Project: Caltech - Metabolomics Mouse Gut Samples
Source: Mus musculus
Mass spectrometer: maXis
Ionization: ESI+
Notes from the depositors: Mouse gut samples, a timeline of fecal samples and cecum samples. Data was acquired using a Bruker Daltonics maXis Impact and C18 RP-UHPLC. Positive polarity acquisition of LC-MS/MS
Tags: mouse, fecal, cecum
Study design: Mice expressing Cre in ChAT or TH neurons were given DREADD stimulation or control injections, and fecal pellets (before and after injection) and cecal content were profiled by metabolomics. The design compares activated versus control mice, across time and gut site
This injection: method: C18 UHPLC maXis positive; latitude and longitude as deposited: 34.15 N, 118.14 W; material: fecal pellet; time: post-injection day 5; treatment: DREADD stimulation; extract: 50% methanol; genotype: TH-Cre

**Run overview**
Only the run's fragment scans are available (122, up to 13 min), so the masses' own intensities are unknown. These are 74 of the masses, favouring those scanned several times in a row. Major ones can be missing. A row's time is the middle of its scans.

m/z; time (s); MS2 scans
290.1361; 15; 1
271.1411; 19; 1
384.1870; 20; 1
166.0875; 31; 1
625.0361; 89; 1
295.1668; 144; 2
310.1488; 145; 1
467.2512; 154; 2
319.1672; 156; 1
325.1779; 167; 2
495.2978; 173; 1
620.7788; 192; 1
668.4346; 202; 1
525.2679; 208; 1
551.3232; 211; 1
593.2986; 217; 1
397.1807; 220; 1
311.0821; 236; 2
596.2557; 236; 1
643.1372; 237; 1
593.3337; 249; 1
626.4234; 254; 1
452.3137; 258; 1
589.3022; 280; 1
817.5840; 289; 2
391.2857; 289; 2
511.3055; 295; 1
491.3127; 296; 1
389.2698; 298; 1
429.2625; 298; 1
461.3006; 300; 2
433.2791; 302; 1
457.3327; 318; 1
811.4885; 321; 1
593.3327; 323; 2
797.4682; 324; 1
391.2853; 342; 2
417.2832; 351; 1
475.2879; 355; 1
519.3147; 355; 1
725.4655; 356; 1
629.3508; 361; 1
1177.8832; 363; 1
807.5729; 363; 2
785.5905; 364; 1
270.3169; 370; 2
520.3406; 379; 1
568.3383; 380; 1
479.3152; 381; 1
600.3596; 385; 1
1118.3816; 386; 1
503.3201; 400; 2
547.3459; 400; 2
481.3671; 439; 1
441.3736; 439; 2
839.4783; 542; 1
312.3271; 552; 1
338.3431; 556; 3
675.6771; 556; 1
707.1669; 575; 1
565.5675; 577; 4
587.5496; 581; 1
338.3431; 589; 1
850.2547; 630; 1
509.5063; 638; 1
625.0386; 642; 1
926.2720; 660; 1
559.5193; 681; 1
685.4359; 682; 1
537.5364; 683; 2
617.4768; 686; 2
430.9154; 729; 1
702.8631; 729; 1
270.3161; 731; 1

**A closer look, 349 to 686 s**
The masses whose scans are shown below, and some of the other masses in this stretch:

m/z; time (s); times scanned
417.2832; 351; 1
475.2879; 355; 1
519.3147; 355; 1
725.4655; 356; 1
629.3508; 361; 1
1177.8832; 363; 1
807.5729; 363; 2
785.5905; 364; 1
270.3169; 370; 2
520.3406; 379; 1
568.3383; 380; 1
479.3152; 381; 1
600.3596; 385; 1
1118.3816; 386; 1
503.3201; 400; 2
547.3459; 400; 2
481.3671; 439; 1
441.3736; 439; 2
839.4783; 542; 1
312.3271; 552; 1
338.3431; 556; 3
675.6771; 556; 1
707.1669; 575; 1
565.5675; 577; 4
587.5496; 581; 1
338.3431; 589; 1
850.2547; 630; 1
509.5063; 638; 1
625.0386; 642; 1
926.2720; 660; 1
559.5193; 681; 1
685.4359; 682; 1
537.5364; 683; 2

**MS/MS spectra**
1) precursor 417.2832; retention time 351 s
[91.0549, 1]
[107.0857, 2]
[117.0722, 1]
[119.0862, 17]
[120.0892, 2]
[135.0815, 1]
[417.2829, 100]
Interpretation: Best ion formula, uncertain: C20H42NaO7+. Another ion of the same compound would help confirm this.
Assigned peaks: m/z 417.2829 precursor; m/z 135.0815 C9H11O+; m/z 119.0862 C9H11+; m/z 107.0857 C8H11+; m/z 91.0549 C7H7+

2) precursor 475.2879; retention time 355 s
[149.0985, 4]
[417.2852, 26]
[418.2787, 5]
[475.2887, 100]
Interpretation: [M+Na]+ of C22H44O9; best candidate, uncertain: CCCCCCCCOCCOCCOCCOCCOCCOCCOCC(=O)O. This scan alone may not settle the call.
Ranked candidates for C22H44O9 [M+Na]+: 57% CCCCCCCCOCCOCCOCCOCCOCCOCCOCC(=O)O; 43% other

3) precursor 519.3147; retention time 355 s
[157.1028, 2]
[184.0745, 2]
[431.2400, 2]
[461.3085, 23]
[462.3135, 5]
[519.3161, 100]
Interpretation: Best ion formula, uncertain: C24H48NaO10+. This scan alone may not settle the call.

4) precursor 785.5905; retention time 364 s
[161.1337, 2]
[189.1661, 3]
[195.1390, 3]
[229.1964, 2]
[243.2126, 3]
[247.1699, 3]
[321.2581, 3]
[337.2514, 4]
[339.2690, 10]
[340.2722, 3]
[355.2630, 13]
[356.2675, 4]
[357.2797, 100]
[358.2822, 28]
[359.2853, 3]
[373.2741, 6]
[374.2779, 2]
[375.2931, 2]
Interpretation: Ion formula C48H81O8+; adduct and structure open. Likely class: Steroids and steroid derivatives.
Assigned peaks: m/z 373.2741 C24H37O3+; m/z 357.2797 C24H37O2+; m/z 339.2690 C24H35O+

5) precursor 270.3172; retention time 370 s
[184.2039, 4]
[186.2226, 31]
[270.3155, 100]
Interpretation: Ion formula C18H40N+; adduct and structure open. Likely class: Organonitrogen compounds.
Assigned peaks: m/z 270.3155 precursor; m/z 186.2226 C12H28N+
Ranked candidates: 9% dihexyl-methyl-pentylazanium, CCCCCC[N+](C)(CCCCC)CCCCCC as [M]+; 5% N,N-dihexylhexan-1-amine, CCCCCCN(CCCCCC)CCCCCC as [M+H]+; 86% other

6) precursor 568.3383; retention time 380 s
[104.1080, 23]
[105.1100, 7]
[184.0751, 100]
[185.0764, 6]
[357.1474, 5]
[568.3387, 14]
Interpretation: Fragments are those of a lysophosphatidylcholine. Mass fits LPC 22:6, C30H50NO7P, as [M+H]+.
Assigned peaks: m/z 568.3387 precursor; m/z 357.1474 C17H26O6P+; m/z 184.0751 C5H15NO4P+; m/z 104.1080 C5H14NO+

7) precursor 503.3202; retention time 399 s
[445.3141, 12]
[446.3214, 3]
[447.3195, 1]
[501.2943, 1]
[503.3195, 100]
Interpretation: Best ion formula, uncertain: C24H48NaO9+.
Assigned peaks: m/z 503.3195 precursor; m/z 445.3141 C22H46NaO7+
Ranked candidates for C24H48O9 [M+Na]+: 43% CCCCCCCCCCOCCOCCOCCOCCOCCOCCOCC(=O)O; 57% other

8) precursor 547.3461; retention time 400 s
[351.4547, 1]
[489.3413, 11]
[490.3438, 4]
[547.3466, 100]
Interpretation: C26H52NaO10+; most likely C26H52O10 as [M+Na]+. No structure assigned.
Assigned peaks: m/z 547.3466 precursor; m/z 489.3413 C24H50NaO8+
Ranked candidates for C26H52O10 [M+Na]+: 46% CCCCCCCCCCOCCOCCOCCOCCOCCOCCOCCOCC(=O)O; 54% other

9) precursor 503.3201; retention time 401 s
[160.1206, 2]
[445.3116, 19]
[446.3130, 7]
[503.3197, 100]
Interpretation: Best ion formula, uncertain: C24H48NaO9+. This scan alone may not settle the call.

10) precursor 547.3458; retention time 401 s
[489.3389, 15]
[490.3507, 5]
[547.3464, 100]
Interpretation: Best ion formula, uncertain: C26H52NaO10+. This scan alone may not settle the call.

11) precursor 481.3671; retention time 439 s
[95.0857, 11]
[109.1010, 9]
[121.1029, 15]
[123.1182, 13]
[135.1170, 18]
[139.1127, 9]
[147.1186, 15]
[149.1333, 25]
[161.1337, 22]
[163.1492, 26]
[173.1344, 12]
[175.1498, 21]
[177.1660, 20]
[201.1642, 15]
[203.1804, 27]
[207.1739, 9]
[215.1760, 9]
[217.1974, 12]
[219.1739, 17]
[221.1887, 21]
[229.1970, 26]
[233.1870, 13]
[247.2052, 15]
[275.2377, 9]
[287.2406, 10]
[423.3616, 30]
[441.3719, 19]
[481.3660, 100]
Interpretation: C30H50NaO3+; most likely C30H50O3 as [M+Na]+. No structure assigned.
Assigned peaks: m/z 481.3660 precursor; m/z 423.3616 C28H48NaO+; m/z 247.2052 C15H28NaO+; m/z 229.1970 C17H25+; m/z 221.1887 C13H26NaO+; m/z 219.1739 C13H24NaO+; m/z 217.1974 C16H25+; m/z 207.1739 C12H24NaO+; m/z 203.1804 C15H23+; m/z 201.1642 C15H21+; m/z 175.1498 C13H19+; m/z 173.1344 C13H17+; m/z 163.1492 C12H19+; m/z 161.1337 C12H17+; m/z 149.1333 C11H17+; m/z 147.1186 C11H15+; m/z 139.1127 C9H15O+; m/z 135.1170 C10H15+; m/z 123.1182 C9H15+; m/z 121.1029 C9H13+; m/z 109.1010 C8H13+; m/z 95.0857 C7H11+

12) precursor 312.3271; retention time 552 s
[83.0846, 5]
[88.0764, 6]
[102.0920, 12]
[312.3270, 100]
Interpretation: C20H42NO+; most likely C20H41NO as [M+H]+. No structure assigned.
Assigned peaks: m/z 312.3270 precursor; m/z 102.0920 C5H12NO+; m/z 88.0764 C4H10NO+
Ranked candidates for C20H41NO [M+H]+: 33% 4-hexadecylmorpholine, CCCCCCCCCCCCCCCCN1CCOCC1; 9% Icosanamide, CCCCCCCCCCCCCCCCCCCC(N)=O; 3% N-methylnonadecanamide, CCCCCCCCCCCCCCCCCCC(=O)NC; 55% other

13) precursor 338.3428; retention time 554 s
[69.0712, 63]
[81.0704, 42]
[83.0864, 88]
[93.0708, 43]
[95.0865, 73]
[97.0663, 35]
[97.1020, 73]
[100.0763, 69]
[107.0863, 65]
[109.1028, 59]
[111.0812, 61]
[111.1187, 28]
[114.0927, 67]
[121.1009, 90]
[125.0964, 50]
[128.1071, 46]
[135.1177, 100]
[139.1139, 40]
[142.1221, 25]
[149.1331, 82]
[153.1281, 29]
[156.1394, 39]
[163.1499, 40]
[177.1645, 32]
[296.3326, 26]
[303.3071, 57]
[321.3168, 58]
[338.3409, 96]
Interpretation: Lipid FA 22:1 amide (C22H43NO, [M+H]+), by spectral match.
Assigned peaks: m/z 338.3409 precursor; m/z 321.3168 C22H41O+; m/z 303.3071 C22H39+; m/z 177.1645 C13H21+; m/z 163.1499 C12H19+; m/z 156.1394 C9H18NO+; m/z 153.1281 C10H17O+; m/z 149.1331 C11H17+; m/z 135.1177 C10H15+; m/z 128.1071 C7H14NO+; m/z 125.0964 C8H13O+; m/z 114.0927 C6H12NO+; m/z 111.0812 C7H11O+; m/z 109.1028 C8H13+; m/z 107.0863 C8H11+; m/z 100.0763 C5H10NO+; m/z 97.1020 C7H13+; m/z 97.0663 C6H9O+; m/z 95.0865 C7H11+; m/z 93.0708 C7H9+; m/z 83.0864 C6H11+; m/z 81.0704 C6H9+; m/z 69.0712 C5H9+

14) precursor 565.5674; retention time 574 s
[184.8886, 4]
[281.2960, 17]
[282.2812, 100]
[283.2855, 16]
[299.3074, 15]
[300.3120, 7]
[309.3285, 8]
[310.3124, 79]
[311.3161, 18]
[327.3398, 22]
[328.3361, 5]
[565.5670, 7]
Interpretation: Likely N-[2-(hexadecanoylamino)ethyl]octadecanamide, CCCCCCCCCCCCCCCCCC(=O)NCCNC(=O)CCCCCCCCCCCCCCC or a close isomer (C36H72N2O2, [M+H]+). Likely class: Fatty Acyls.
Assigned peaks: m/z 565.5670 precursor; m/z 327.3398 C20H43N2O+; m/z 310.3124 C20H40NO+; m/z 309.3285 C20H41N2+; m/z 299.3074 C18H39N2O+; m/z 282.2812 C18H36NO+; m/z 281.2960 C18H37N2+

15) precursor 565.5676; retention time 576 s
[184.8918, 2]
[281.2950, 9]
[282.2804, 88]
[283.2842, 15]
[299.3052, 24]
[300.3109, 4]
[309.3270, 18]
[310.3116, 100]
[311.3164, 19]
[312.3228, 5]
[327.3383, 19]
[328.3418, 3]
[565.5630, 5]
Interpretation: Likely N-[2-(hexadecanoylamino)ethyl]octadecanamide, CCCCCCCCCCCCCCCCCC(=O)NCCNC(=O)CCCCCCCCCCCCCCC or a close isomer (C36H72N2O2, [M+H]+). Likely class: Fatty Acyls.
Assigned peaks: m/z 327.3383 C20H43N2O+; m/z 310.3116 C20H40NO+; m/z 309.3270 C20H41N2+; m/z 282.2804 C18H36NO+

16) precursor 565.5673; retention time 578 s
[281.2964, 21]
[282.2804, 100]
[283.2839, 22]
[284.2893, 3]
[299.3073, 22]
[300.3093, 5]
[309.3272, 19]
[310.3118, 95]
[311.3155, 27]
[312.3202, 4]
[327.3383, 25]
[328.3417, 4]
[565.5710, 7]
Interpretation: Likely N-[2-(hexadecanoylamino)ethyl]octadecanamide, CCCCCCCCCCCCCCCCCC(=O)NCCNC(=O)CCCCCCCCCCCCCCC or a close isomer (C36H72N2O2, [M+H]+). Likely class: Fatty Acyls.
Assigned peaks: m/z 565.5710 precursor; m/z 327.3383 C20H43N2O+; m/z 310.3118 C20H40NO+; m/z 309.3272 C20H41N2+; m/z 299.3073 C18H39N2O+; m/z 282.2804 C18H36NO+; m/z 281.2964 C18H37N2+

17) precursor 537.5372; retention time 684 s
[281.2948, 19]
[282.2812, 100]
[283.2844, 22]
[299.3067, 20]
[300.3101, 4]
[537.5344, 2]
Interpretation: Tentatively N-[2-(hexadecanoylamino)ethyl]hexadecanamide, CCCCCCCCCCCCCCCC(=O)NCCNC(=O)CCCCCCCCCCCCCCC or a related isomer (C34H68N2O2, [M+H]+). Likely class: Fatty Acyls.
Assigned peaks: m/z 537.5344 precursor; m/z 299.3067 C18H39N2O+; m/z 282.2812 C18H36NO+

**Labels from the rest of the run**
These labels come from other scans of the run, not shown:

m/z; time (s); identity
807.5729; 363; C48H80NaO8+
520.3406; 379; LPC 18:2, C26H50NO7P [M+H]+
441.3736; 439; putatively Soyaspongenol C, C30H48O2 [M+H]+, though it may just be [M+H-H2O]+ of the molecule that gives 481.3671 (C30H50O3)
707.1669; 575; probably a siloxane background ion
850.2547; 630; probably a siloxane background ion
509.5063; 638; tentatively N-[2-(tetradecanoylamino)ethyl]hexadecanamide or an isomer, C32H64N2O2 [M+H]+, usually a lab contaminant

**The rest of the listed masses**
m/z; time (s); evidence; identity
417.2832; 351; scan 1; tentatively C20H42NaO7+
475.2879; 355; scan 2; tentatively CCCCCCCCOCCOCCOCCOCCOCCOCCOCC(=O)O, C22H44O9 [M+Na]+, usually a lab contaminant
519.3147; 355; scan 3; tentatively C24H48NaO10+
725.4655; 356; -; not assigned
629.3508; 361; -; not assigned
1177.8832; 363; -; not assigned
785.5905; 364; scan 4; C48H81O8+
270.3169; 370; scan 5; C18H40N+
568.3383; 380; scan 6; LPC 22:6, C30H50NO7P [M+H]+
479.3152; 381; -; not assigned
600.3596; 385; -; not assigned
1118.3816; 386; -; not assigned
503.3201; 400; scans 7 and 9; tentatively C24H48NaO9+
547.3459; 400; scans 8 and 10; probably C26H52O10 [M+Na]+
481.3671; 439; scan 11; probably C30H50O3 [M+Na]+
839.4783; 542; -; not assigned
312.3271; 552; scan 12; probably C20H41NO [M+H]+
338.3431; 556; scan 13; putatively FA 22:1 amide, C22H43NO [M+H]+, usually a lab contaminant
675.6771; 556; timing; probably [2M+H]+ of the molecule that gives 338.3431 (putatively FA 22:1 amide), usually a lab contaminant
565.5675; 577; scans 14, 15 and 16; likely N-[2-(hexadecanoylamino)ethyl]octadecanamide or an isomer, C36H72N2O2 [M+H]+, usually a lab contaminant
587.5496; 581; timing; probably [M+Na]+ of the molecule that gives 565.5675 (likely N-[2-(hexadecanoylamino)ethyl]octadecanamide or an isomer), usually a lab contaminant
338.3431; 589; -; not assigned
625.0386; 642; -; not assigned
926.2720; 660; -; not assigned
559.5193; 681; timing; probably [M+Na]+ of the molecule that gives 537.5364 (tentatively N-[2-(hexadecanoylamino)ethyl]hexadecanamide or an isomer), usually a lab contaminant
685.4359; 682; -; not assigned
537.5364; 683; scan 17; tentatively N-[2-(hexadecanoylamino)ethyl]hexadecanamide or an isomer, C34H68N2O2 [M+H]+, usually a lab contaminant

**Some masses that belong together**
- At 556 s, 2 masses probably come from one molecule, putatively FA 22:1 amide (C22H43NO), usually a lab contaminant: 338.3431 [M+H]+ and 675.6771 [2M+H]+.
- At 577 s, 2 masses probably come from one molecule, likely N-[2-(hexadecanoylamino)ethyl]octadecanamide or an isomer (C36H72N2O2), usually a lab contaminant: 565.5675 [M+H]+ and 587.5496 [M+Na]+.
- At 683 s, 2 masses probably come from one molecule, tentatively N-[2-(hexadecanoylamino)ethyl]hexadecanamide or an isomer (C34H68N2O2), usually a lab contaminant: 537.5364 [M+H]+ and 559.5193 [M+Na]+.